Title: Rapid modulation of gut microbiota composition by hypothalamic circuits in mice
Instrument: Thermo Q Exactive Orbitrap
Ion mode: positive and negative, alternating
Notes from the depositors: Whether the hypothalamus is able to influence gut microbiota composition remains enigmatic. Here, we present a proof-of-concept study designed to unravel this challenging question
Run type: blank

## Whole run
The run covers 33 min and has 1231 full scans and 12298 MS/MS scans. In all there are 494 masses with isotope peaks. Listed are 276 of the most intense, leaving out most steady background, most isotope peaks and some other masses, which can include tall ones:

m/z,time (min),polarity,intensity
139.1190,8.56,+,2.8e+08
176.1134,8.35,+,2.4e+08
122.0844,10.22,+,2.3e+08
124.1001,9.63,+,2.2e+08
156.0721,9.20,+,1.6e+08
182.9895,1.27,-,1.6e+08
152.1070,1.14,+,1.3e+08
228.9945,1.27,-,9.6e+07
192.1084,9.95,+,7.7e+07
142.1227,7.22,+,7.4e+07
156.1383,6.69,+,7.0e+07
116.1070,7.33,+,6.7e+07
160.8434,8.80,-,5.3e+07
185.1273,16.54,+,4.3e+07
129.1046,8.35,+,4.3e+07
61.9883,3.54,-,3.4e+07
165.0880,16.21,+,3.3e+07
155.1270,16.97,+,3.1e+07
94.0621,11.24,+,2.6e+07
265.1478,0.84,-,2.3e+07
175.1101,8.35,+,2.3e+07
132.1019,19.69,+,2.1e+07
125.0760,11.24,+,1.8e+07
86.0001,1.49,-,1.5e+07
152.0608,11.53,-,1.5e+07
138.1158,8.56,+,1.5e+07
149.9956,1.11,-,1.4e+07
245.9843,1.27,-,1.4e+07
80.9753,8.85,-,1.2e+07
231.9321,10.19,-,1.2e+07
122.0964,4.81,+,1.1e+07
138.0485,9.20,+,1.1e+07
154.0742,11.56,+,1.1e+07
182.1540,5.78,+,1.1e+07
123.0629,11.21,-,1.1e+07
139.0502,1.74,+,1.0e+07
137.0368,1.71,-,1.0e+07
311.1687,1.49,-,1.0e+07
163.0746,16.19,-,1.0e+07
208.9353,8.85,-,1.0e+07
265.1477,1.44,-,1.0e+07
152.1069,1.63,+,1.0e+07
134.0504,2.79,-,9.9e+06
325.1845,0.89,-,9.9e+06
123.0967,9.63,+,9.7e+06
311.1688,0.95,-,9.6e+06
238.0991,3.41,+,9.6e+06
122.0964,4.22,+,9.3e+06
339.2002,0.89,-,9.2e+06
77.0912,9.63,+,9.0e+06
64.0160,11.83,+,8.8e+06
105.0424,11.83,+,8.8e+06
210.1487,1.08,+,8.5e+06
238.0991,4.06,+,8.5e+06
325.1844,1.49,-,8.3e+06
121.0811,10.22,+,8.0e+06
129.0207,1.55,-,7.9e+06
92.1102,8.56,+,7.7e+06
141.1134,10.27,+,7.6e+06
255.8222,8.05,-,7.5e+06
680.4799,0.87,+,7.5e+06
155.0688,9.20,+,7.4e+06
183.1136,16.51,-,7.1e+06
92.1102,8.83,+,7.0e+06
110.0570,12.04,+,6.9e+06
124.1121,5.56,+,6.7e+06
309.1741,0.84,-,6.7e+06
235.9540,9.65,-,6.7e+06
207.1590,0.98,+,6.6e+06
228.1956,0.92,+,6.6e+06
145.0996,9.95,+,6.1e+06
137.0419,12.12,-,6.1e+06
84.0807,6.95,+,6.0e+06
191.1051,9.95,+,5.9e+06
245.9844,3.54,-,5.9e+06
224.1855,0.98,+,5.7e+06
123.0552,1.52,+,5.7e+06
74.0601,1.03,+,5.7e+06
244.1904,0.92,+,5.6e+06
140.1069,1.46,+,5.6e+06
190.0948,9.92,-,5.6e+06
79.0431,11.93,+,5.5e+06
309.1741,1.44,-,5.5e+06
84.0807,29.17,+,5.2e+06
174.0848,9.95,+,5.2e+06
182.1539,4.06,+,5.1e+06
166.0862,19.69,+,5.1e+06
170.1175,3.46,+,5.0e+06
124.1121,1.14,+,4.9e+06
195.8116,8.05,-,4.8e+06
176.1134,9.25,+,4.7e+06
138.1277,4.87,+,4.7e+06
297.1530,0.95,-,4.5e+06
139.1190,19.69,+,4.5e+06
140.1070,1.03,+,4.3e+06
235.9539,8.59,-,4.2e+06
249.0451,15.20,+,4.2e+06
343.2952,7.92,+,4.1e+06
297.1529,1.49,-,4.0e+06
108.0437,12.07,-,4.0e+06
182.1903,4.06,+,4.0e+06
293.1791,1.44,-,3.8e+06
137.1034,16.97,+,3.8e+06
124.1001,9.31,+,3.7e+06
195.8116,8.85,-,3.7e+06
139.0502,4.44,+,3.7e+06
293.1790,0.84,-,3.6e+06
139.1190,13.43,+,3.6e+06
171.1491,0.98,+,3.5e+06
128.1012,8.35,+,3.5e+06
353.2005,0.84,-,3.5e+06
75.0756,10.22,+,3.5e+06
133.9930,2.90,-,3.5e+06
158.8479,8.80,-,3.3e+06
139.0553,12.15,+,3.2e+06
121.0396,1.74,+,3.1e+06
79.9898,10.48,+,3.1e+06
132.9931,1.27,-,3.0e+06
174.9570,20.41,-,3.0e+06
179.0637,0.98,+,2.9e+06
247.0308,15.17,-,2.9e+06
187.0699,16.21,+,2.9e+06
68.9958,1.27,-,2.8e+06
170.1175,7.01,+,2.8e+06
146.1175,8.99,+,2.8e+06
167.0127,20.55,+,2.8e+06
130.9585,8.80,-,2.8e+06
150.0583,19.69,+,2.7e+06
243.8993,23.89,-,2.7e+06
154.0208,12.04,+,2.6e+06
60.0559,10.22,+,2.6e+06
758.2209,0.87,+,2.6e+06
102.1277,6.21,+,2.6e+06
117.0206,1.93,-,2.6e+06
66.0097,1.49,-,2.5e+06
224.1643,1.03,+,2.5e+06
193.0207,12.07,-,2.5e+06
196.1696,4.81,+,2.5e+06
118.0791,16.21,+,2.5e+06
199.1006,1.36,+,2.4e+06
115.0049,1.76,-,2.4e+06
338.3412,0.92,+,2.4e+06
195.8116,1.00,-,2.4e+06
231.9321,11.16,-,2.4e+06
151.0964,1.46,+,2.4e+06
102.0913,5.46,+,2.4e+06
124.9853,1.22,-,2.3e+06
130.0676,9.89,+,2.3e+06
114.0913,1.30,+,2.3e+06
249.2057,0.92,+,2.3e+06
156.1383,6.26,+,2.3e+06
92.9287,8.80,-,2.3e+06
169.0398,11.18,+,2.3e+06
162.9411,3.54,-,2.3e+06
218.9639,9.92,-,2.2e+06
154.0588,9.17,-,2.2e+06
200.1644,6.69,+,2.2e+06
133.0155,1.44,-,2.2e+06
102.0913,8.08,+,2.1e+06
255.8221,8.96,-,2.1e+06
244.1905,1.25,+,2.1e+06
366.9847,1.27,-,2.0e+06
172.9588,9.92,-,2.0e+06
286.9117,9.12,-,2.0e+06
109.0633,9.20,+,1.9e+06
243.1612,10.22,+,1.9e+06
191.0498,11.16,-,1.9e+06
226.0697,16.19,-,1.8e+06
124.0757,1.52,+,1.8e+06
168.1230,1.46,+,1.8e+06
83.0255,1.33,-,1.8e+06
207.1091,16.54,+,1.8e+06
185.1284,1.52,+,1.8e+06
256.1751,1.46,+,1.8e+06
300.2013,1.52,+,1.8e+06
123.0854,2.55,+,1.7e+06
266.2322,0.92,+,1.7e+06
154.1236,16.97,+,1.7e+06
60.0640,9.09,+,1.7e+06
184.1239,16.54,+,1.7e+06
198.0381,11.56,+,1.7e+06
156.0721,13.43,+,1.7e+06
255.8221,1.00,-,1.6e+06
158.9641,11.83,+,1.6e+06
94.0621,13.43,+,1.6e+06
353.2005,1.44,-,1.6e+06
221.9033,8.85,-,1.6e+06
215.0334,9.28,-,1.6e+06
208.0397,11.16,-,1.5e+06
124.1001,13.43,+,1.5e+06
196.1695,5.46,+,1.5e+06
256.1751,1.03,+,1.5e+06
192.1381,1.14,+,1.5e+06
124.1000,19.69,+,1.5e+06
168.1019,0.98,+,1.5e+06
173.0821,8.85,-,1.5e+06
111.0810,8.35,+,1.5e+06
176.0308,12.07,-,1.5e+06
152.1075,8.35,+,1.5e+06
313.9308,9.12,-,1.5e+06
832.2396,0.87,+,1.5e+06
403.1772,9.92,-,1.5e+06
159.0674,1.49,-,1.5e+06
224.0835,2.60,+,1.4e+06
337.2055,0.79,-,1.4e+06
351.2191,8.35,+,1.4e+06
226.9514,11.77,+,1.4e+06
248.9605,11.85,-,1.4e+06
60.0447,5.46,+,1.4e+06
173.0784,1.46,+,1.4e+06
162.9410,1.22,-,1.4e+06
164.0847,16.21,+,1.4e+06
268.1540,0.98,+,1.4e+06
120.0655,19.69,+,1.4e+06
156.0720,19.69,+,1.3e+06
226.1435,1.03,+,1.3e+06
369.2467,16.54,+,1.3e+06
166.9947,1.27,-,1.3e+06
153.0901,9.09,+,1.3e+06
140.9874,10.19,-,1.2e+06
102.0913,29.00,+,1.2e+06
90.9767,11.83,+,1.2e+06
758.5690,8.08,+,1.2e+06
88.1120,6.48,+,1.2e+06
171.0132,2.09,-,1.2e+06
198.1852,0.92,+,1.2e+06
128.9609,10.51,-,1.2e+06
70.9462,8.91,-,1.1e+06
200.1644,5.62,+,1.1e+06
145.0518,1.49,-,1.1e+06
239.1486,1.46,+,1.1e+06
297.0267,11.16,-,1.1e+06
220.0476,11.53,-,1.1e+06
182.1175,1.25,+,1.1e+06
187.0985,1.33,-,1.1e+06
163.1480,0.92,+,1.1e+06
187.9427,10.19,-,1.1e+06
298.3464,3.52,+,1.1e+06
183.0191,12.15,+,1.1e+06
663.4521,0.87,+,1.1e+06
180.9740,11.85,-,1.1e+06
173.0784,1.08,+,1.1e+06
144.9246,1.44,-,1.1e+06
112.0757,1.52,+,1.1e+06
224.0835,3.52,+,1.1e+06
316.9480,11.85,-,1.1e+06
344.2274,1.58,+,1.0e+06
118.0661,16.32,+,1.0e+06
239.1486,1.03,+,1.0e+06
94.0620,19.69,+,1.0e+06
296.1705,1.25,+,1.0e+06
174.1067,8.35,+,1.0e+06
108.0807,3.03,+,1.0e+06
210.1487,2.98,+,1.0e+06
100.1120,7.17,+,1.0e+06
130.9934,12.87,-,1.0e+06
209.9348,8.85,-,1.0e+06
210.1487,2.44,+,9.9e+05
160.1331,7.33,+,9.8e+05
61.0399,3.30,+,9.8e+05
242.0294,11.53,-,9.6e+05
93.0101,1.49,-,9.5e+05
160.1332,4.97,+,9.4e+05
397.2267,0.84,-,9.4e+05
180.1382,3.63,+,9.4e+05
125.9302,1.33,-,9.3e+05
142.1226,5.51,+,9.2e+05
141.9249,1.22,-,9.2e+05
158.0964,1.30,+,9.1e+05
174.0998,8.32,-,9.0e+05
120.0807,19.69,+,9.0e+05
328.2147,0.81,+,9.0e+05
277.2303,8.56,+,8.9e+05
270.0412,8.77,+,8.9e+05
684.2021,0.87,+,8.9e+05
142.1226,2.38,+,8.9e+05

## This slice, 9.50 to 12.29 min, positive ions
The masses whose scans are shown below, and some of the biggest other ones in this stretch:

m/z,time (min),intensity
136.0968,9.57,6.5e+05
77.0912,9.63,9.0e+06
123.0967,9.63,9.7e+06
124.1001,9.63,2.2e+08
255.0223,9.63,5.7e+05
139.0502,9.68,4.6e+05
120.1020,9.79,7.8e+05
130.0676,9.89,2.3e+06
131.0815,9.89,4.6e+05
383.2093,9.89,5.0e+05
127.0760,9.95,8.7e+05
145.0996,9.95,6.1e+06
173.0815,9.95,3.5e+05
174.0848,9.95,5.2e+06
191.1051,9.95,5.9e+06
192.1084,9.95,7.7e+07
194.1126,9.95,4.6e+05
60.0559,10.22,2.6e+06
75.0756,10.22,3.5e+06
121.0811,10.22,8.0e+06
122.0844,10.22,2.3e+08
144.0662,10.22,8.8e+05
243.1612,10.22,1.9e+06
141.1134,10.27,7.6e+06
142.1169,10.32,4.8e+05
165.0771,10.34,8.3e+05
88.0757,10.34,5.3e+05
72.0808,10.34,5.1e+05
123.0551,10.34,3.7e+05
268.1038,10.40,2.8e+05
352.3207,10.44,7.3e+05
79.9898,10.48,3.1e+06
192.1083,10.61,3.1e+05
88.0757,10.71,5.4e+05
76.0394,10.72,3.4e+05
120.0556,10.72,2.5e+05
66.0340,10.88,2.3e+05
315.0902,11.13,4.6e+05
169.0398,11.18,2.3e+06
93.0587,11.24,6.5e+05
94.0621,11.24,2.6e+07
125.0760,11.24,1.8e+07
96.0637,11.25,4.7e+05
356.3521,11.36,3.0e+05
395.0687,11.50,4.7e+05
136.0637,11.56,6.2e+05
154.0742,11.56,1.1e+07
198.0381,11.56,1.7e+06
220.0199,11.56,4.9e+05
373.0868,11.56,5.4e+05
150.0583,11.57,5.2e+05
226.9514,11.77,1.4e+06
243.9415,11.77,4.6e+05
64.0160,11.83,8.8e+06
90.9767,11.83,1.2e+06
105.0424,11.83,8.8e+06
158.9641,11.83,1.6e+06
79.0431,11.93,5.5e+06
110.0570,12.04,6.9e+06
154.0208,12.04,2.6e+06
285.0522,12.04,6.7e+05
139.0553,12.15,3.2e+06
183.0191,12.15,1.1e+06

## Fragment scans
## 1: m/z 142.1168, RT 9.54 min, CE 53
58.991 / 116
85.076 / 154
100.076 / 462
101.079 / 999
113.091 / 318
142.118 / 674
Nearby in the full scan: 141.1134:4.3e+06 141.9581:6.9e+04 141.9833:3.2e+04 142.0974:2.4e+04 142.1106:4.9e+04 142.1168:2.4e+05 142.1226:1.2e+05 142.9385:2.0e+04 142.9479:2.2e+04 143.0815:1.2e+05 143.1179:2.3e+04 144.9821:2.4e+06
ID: Ion formula C6H13N4+; adduct and structure open. The selected precursor is its M+1 isotope peak. The spectrum may be mixed.

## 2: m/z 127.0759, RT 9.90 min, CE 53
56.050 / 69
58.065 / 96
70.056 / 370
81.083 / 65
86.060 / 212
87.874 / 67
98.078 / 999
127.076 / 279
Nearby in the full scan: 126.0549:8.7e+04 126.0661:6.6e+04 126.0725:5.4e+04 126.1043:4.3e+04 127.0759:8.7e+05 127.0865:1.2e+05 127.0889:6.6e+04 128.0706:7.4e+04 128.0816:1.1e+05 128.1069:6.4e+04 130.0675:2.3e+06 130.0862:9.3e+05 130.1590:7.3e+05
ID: No confident formula. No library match.

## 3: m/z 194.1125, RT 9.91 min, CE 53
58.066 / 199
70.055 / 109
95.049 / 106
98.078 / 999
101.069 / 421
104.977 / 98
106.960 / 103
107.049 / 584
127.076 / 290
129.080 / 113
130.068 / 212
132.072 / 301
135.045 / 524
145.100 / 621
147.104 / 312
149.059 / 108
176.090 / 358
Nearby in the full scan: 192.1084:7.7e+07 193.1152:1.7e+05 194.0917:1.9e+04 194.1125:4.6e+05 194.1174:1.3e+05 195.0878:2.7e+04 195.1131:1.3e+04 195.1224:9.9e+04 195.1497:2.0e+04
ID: No confident formula. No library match.

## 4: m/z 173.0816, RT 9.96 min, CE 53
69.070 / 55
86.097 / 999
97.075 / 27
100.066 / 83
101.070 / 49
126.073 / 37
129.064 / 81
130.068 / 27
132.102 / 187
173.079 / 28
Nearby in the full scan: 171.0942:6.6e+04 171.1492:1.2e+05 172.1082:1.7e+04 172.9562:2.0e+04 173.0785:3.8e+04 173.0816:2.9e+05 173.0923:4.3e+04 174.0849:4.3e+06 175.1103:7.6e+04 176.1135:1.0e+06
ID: No confident formula. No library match.

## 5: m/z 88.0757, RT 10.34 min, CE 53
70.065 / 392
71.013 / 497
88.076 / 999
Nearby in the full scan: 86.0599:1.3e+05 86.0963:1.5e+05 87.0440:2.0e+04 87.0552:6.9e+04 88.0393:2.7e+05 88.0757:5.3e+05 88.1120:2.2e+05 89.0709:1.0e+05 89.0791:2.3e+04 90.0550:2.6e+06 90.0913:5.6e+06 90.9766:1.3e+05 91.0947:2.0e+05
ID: C4H10NO+; most likely C4H9NO as [M+H]+. No structure assigned. The spectrum may be mixed.

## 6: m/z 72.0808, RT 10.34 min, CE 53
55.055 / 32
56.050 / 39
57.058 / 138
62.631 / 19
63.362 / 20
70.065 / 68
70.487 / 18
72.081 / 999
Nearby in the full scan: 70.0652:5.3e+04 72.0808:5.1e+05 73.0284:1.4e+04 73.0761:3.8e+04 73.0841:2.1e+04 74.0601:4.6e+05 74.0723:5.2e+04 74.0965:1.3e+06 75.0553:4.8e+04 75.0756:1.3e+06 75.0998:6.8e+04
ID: Ion formula C4H10N+; adduct and structure open. Estimated probability 1.00.
Peaks: m/z 55.055 C4H7+ (NH3 lost); m/z 56.050 C3H6N+ (CH4 lost); m/z 72.081 C4H10N+ precursor

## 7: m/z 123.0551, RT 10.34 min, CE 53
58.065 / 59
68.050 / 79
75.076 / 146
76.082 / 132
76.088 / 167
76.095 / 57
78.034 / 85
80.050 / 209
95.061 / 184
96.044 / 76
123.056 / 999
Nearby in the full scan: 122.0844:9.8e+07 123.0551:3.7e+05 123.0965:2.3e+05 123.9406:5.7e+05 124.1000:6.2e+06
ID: C6H7N2O+; most likely C6H6N2O as [M+H]+. No structure assigned. Estimated probability 0.89. Likely class: Pyridines and derivatives. The spectrum may be mixed.
Peaks: m/z 68.050 C4H6N+ (C2HNO lost); m/z 78.034 C5H4N+ (CH3NO lost); m/z 80.050 C5H6N+ (HNCO lost); m/z 95.061 C5H7N2+ (CO lost); m/z 96.044 C5H6NO+ (HCN lost); m/z 123.056 C6H7N2O+ precursor
Chance of each structure for C6H6N2O [M+H]+: 25% Nicotinamide, NC(=O)c1cccnc1; 10% Isonicotinamide, NC(=O)c1ccncc1; 65% none of these

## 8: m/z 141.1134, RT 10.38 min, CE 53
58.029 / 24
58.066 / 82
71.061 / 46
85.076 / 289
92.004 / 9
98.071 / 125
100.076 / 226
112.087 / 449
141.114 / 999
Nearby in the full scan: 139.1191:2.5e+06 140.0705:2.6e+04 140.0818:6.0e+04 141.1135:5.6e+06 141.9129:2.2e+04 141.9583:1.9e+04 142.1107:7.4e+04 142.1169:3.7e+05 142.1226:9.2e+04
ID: [M+H]+ of C6H12N4, probably Methenamine, C1N2CN3CN1CN(C2)C3. Estimated probability 0.88. Likely class: Diazinanes.
Peaks: m/z 58.066 C3H8N+ (C3H5N3 lost); m/z 71.061 C3H7N2+ (C3H6N2 lost); m/z 85.076 C4H9N2+ (C2H4N2 lost); m/z 98.071 C4H8N3+ (C2H5N lost); m/z 112.087 C5H10N3+ (CH3N lost); m/z 141.114 C6H13N4+ precursor
Chance of each structure for C6H12N4 [M+H]+: 88% Methenamine, C1N2CN3CN1CN(C2)C3; 12% none of these

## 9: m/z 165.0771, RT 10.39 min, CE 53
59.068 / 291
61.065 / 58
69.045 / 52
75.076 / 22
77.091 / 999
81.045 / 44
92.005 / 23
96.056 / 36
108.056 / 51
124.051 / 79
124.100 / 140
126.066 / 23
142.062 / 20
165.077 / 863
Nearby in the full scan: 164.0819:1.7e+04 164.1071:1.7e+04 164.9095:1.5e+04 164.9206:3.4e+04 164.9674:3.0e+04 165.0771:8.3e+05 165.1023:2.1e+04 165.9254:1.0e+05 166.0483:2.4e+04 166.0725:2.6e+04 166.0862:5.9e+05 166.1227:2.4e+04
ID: C7H9N4O+; most likely C7H8N4O as [M+H]+. No structure assigned. Much of the strong signal is not assigned to this ion.

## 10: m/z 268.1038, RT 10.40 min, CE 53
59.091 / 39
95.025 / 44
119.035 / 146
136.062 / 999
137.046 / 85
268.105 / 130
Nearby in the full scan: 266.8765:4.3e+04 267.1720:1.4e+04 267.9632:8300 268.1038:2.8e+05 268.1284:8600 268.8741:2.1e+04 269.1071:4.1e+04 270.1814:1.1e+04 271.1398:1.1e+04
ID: [M+H]+ of C10H13N5O4, probably Adenosine, Nc1ncnc2c1ncn2C1OC(CO)C(O)C1O. Estimated probability 0.84.
Peaks: m/z 95.025 C4H3N2O+ (C6H11N3O3 lost); m/z 119.035 C5H3N4+ (C5H11NO4 lost); m/z 136.062 C5H6N5+ protonated adenine; m/z 137.046 C5H5N4O+ (C5H9NO3 lost); m/z 268.105 C10H14N5O4+ precursor
Chance of each structure for C10H13N5O4 [M+H]+: 84% Adenosine, Nc1ncnc2c1ncn2C1OC(CO)C(O)C1O; 16% none of these

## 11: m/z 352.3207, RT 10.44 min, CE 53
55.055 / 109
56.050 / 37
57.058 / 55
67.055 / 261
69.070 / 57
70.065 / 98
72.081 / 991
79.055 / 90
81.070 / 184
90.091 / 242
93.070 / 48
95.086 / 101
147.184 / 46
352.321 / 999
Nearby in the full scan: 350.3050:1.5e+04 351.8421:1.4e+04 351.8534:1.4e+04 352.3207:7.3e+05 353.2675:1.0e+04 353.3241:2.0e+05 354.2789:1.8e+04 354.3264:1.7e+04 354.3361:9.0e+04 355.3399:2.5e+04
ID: Tentatively 2-(dimethylamino)ethyl (9Z,12Z)-octadeca-9,12-dienoate, CCCCCC=CCC=CCCCCCCCC(=O)OCCN(C)C or a related isomer (C22H41NO2, [M+H]+). Estimated probability 0.56. Likely class: Fatty Acyls.
Peaks: m/z 55.055 C4H7+; m/z 67.055 C5H7+; m/z 69.070 C5H9+; m/z 70.065 C4H8N+; m/z 72.081 C4H10N+; m/z 79.055 C6H7+; m/z 81.070 C6H9+; m/z 90.091 C4H12NO+; m/z 93.070 C7H9+; m/z 95.086 C7H11+; m/z 352.321 C22H42NO2+ precursor

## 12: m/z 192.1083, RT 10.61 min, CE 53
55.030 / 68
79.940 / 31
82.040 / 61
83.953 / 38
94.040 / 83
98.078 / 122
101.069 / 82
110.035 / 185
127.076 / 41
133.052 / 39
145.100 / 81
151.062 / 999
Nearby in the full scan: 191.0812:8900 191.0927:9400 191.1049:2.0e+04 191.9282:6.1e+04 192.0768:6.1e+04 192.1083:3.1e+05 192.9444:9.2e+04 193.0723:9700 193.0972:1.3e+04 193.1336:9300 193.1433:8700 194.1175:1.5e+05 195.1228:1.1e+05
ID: No confident formula. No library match.

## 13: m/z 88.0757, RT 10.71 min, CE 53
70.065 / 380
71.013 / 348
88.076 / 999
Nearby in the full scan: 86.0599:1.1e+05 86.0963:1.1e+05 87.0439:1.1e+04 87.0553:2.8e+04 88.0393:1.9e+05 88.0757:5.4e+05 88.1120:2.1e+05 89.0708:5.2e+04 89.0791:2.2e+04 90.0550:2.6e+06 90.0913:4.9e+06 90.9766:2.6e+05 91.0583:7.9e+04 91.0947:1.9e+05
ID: C4H10NO+; most likely C4H9NO as [M+H]+. No structure assigned. Estimated probability 0.93.
Peaks: m/z 70.065 C4H8N+ (H2O lost); m/z 88.076 C4H10NO+ precursor
Chance of each structure for C4H9NO [M+H]+: 8% 2-(1-Aziridinyl)ethanol, OCCN1CC1; 6% pyrrolidin-3-ol, OC1CCNC1; 6% Morpholine, C1COCCN1; 4% 3-aminobutan-2-one, CC(=O)C(C)N; 76% none of these

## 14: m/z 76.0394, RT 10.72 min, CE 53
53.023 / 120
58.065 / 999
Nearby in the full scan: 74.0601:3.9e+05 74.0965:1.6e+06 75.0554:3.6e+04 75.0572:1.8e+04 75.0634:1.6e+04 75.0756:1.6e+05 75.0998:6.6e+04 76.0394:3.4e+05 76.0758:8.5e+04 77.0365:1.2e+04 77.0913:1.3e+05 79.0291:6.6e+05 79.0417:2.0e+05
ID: Ion formula probably C2H6NO2+. Much of the strong signal is not assigned to this ion.

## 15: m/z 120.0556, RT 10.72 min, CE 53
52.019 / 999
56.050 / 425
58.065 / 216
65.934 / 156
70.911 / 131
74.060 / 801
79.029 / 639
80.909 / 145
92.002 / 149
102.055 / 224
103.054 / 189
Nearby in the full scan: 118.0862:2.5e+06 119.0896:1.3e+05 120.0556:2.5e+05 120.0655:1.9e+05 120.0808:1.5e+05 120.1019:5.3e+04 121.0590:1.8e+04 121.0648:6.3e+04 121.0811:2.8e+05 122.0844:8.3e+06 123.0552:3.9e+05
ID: Ion formula C6H6N3+; adduct and structure open. This scan alone may not settle the call. The spectrum may be mixed.

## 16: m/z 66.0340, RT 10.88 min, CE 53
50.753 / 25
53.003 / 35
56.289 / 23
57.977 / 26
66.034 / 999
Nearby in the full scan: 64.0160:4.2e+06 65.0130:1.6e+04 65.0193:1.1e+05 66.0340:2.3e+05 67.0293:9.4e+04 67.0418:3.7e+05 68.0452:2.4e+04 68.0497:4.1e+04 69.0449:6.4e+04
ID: Ion formula probably C4H4N+. This ion alone may not settle the call.

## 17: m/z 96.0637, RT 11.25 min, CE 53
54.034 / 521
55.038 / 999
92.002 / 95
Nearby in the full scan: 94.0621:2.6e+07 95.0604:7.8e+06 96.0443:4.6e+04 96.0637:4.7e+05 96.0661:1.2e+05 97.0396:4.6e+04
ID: Ion formula C5H7N2+; adduct and structure open. The selected precursor is its M+1 isotope peak.

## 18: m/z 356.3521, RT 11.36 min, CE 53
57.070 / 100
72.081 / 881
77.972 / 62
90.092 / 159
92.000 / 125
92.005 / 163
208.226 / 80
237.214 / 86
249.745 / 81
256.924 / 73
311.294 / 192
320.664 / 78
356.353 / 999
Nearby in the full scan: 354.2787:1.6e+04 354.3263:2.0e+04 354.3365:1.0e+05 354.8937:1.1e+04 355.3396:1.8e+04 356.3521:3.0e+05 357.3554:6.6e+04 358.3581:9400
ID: Ion formula probably C22H46NO2+. This spectrum alone may not be enough to confirm it. Estimated probability 0.84.
Peaks: m/z 57.070 C4H9+; m/z 72.081 C4H10N+; m/z 90.092 C4H12NO+; m/z 311.294 C20H39O2+ (C2H7N lost); m/z 356.353 C22H46NO2+ precursor
Chance of each structure for C22H45NO2 [M+H]+: 12% 2-(dimethylamino)ethyl octadecanoate, CCCCCCCCCCCCCCCCCC(=O)OCCN(C)C; 88% none of these

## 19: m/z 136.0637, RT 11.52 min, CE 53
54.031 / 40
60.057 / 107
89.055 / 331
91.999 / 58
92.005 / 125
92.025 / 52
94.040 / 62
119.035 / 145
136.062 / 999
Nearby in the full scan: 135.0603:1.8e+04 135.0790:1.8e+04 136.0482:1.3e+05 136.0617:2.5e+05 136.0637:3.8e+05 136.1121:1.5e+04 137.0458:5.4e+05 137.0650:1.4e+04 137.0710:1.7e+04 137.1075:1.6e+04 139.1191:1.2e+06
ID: No confident formula. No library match. The spectrum may be mixed.

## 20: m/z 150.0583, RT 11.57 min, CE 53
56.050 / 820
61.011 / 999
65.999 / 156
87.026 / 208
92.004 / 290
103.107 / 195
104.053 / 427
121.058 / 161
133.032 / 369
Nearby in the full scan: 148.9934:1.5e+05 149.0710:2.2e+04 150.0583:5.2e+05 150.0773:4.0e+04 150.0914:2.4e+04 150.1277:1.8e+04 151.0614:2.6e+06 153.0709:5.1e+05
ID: Formula C5H11NO2S, ion [M+H]+. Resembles Methionine (CSCCC(N)C(=O)O) but not peak for peak; possibly an isomer.
Peaks: m/z 56.050 C3H6N+ (C2H6O2S lost); m/z 61.011 C2H5S+ (C3H7NO2 lost); m/z 87.026 C4H7S+ (CH5NO2 lost); m/z 104.053 C4H10NS+ (CH2O2 lost); m/z 133.032 C5H9O2S+ (NH3 lost)

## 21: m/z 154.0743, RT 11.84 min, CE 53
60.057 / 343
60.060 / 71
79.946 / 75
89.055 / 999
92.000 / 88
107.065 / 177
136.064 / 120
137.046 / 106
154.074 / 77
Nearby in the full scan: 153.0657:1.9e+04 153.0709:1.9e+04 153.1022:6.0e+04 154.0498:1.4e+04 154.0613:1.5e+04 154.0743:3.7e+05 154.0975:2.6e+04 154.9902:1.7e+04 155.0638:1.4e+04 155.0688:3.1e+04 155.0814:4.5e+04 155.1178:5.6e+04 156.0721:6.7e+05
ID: Losses from the precursor: H2O to 136.064. No confident formula. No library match.

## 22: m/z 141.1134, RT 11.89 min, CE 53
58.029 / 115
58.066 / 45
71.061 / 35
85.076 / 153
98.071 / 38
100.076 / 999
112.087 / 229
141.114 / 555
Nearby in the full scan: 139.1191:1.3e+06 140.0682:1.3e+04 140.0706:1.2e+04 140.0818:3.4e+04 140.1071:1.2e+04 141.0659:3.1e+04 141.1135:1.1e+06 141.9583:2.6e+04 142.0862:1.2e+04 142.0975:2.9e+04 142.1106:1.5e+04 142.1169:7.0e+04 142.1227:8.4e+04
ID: Ion formula C6H13N4+; adduct and structure open.

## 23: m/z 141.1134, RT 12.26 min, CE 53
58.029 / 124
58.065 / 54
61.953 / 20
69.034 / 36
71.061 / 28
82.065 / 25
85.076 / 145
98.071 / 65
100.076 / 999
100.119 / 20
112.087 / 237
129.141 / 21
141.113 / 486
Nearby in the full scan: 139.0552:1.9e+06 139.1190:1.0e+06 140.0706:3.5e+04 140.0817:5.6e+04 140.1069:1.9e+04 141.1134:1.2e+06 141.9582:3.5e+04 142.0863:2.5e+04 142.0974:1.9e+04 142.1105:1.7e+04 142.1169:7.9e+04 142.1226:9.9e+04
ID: Ion formula C6H13N4+; adduct and structure open.

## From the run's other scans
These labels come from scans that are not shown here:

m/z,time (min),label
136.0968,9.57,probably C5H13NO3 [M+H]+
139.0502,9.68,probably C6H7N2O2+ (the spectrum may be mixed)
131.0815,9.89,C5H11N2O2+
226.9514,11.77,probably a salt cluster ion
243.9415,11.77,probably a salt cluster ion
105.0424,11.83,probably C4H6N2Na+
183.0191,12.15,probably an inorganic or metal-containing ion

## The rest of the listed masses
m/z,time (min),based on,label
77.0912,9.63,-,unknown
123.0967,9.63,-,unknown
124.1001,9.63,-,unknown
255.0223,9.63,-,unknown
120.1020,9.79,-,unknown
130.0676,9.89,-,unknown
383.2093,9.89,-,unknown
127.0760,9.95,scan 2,unknown
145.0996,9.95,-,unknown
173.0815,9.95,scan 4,unknown
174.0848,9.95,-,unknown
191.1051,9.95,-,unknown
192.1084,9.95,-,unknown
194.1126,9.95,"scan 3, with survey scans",probably an isotope peak of 192.1084
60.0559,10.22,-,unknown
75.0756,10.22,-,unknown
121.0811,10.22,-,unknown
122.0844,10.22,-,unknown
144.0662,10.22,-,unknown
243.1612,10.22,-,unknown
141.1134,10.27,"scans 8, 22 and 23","likely Methenamine, C6H12N4 [M+H]+, usually a lab contaminant"
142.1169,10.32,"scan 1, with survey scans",probably an isotope peak of 141.1134
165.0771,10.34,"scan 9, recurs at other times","probably C7H8N4O [M+H]+ (the spectrum may be mixed) (perhaps background, or a peak's tail)"
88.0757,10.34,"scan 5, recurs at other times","probably C4H9NO [M+H]+ (the spectrum may be mixed) (perhaps background, or a peak's tail)"
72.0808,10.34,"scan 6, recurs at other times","C4H10N+ (perhaps background, or a peak's tail)"
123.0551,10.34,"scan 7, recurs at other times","probably C6H6N2O [M+H]+ (the spectrum may be mixed) (perhaps background, or a peak's tail)"
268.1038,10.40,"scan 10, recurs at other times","likely Adenosine, C10H13N5O4 [M+H]+ (perhaps background, or a peak's tail)"
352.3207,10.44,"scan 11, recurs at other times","tentatively 2-(dimethylamino)ethyl (9Z,12Z)-octadeca-9,12-dienoate or an isomer, C22H41NO2 [M+H]+ (perhaps background, or a peak's tail)"
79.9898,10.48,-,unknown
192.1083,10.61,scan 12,unknown
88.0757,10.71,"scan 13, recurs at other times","probably C4H9NO [M+H]+ (perhaps background, or a peak's tail)"
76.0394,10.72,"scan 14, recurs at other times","tentatively C2H6NO2+ (the spectrum may be mixed) (perhaps background, or a peak's tail)"
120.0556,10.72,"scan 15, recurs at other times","probably C6H6N3+ (the spectrum may be mixed) (perhaps background, or a peak's tail)"
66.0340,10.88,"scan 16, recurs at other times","tentatively C4H4N+ (perhaps background, or a peak's tail)"
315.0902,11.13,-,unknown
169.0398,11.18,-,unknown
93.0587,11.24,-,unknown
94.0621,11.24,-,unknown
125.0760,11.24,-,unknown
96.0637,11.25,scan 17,perhaps an isotope peak of C5H7N2+
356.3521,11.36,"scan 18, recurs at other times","tentatively C22H46NO2+ (perhaps background, or a peak's tail)"
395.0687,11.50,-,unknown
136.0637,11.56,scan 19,unknown
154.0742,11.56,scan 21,unknown
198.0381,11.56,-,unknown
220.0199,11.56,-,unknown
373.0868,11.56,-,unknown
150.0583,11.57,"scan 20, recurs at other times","tentatively Methionine or an isomer, C5H11NO2S [M+H]+ (perhaps background, or a peak's tail)"
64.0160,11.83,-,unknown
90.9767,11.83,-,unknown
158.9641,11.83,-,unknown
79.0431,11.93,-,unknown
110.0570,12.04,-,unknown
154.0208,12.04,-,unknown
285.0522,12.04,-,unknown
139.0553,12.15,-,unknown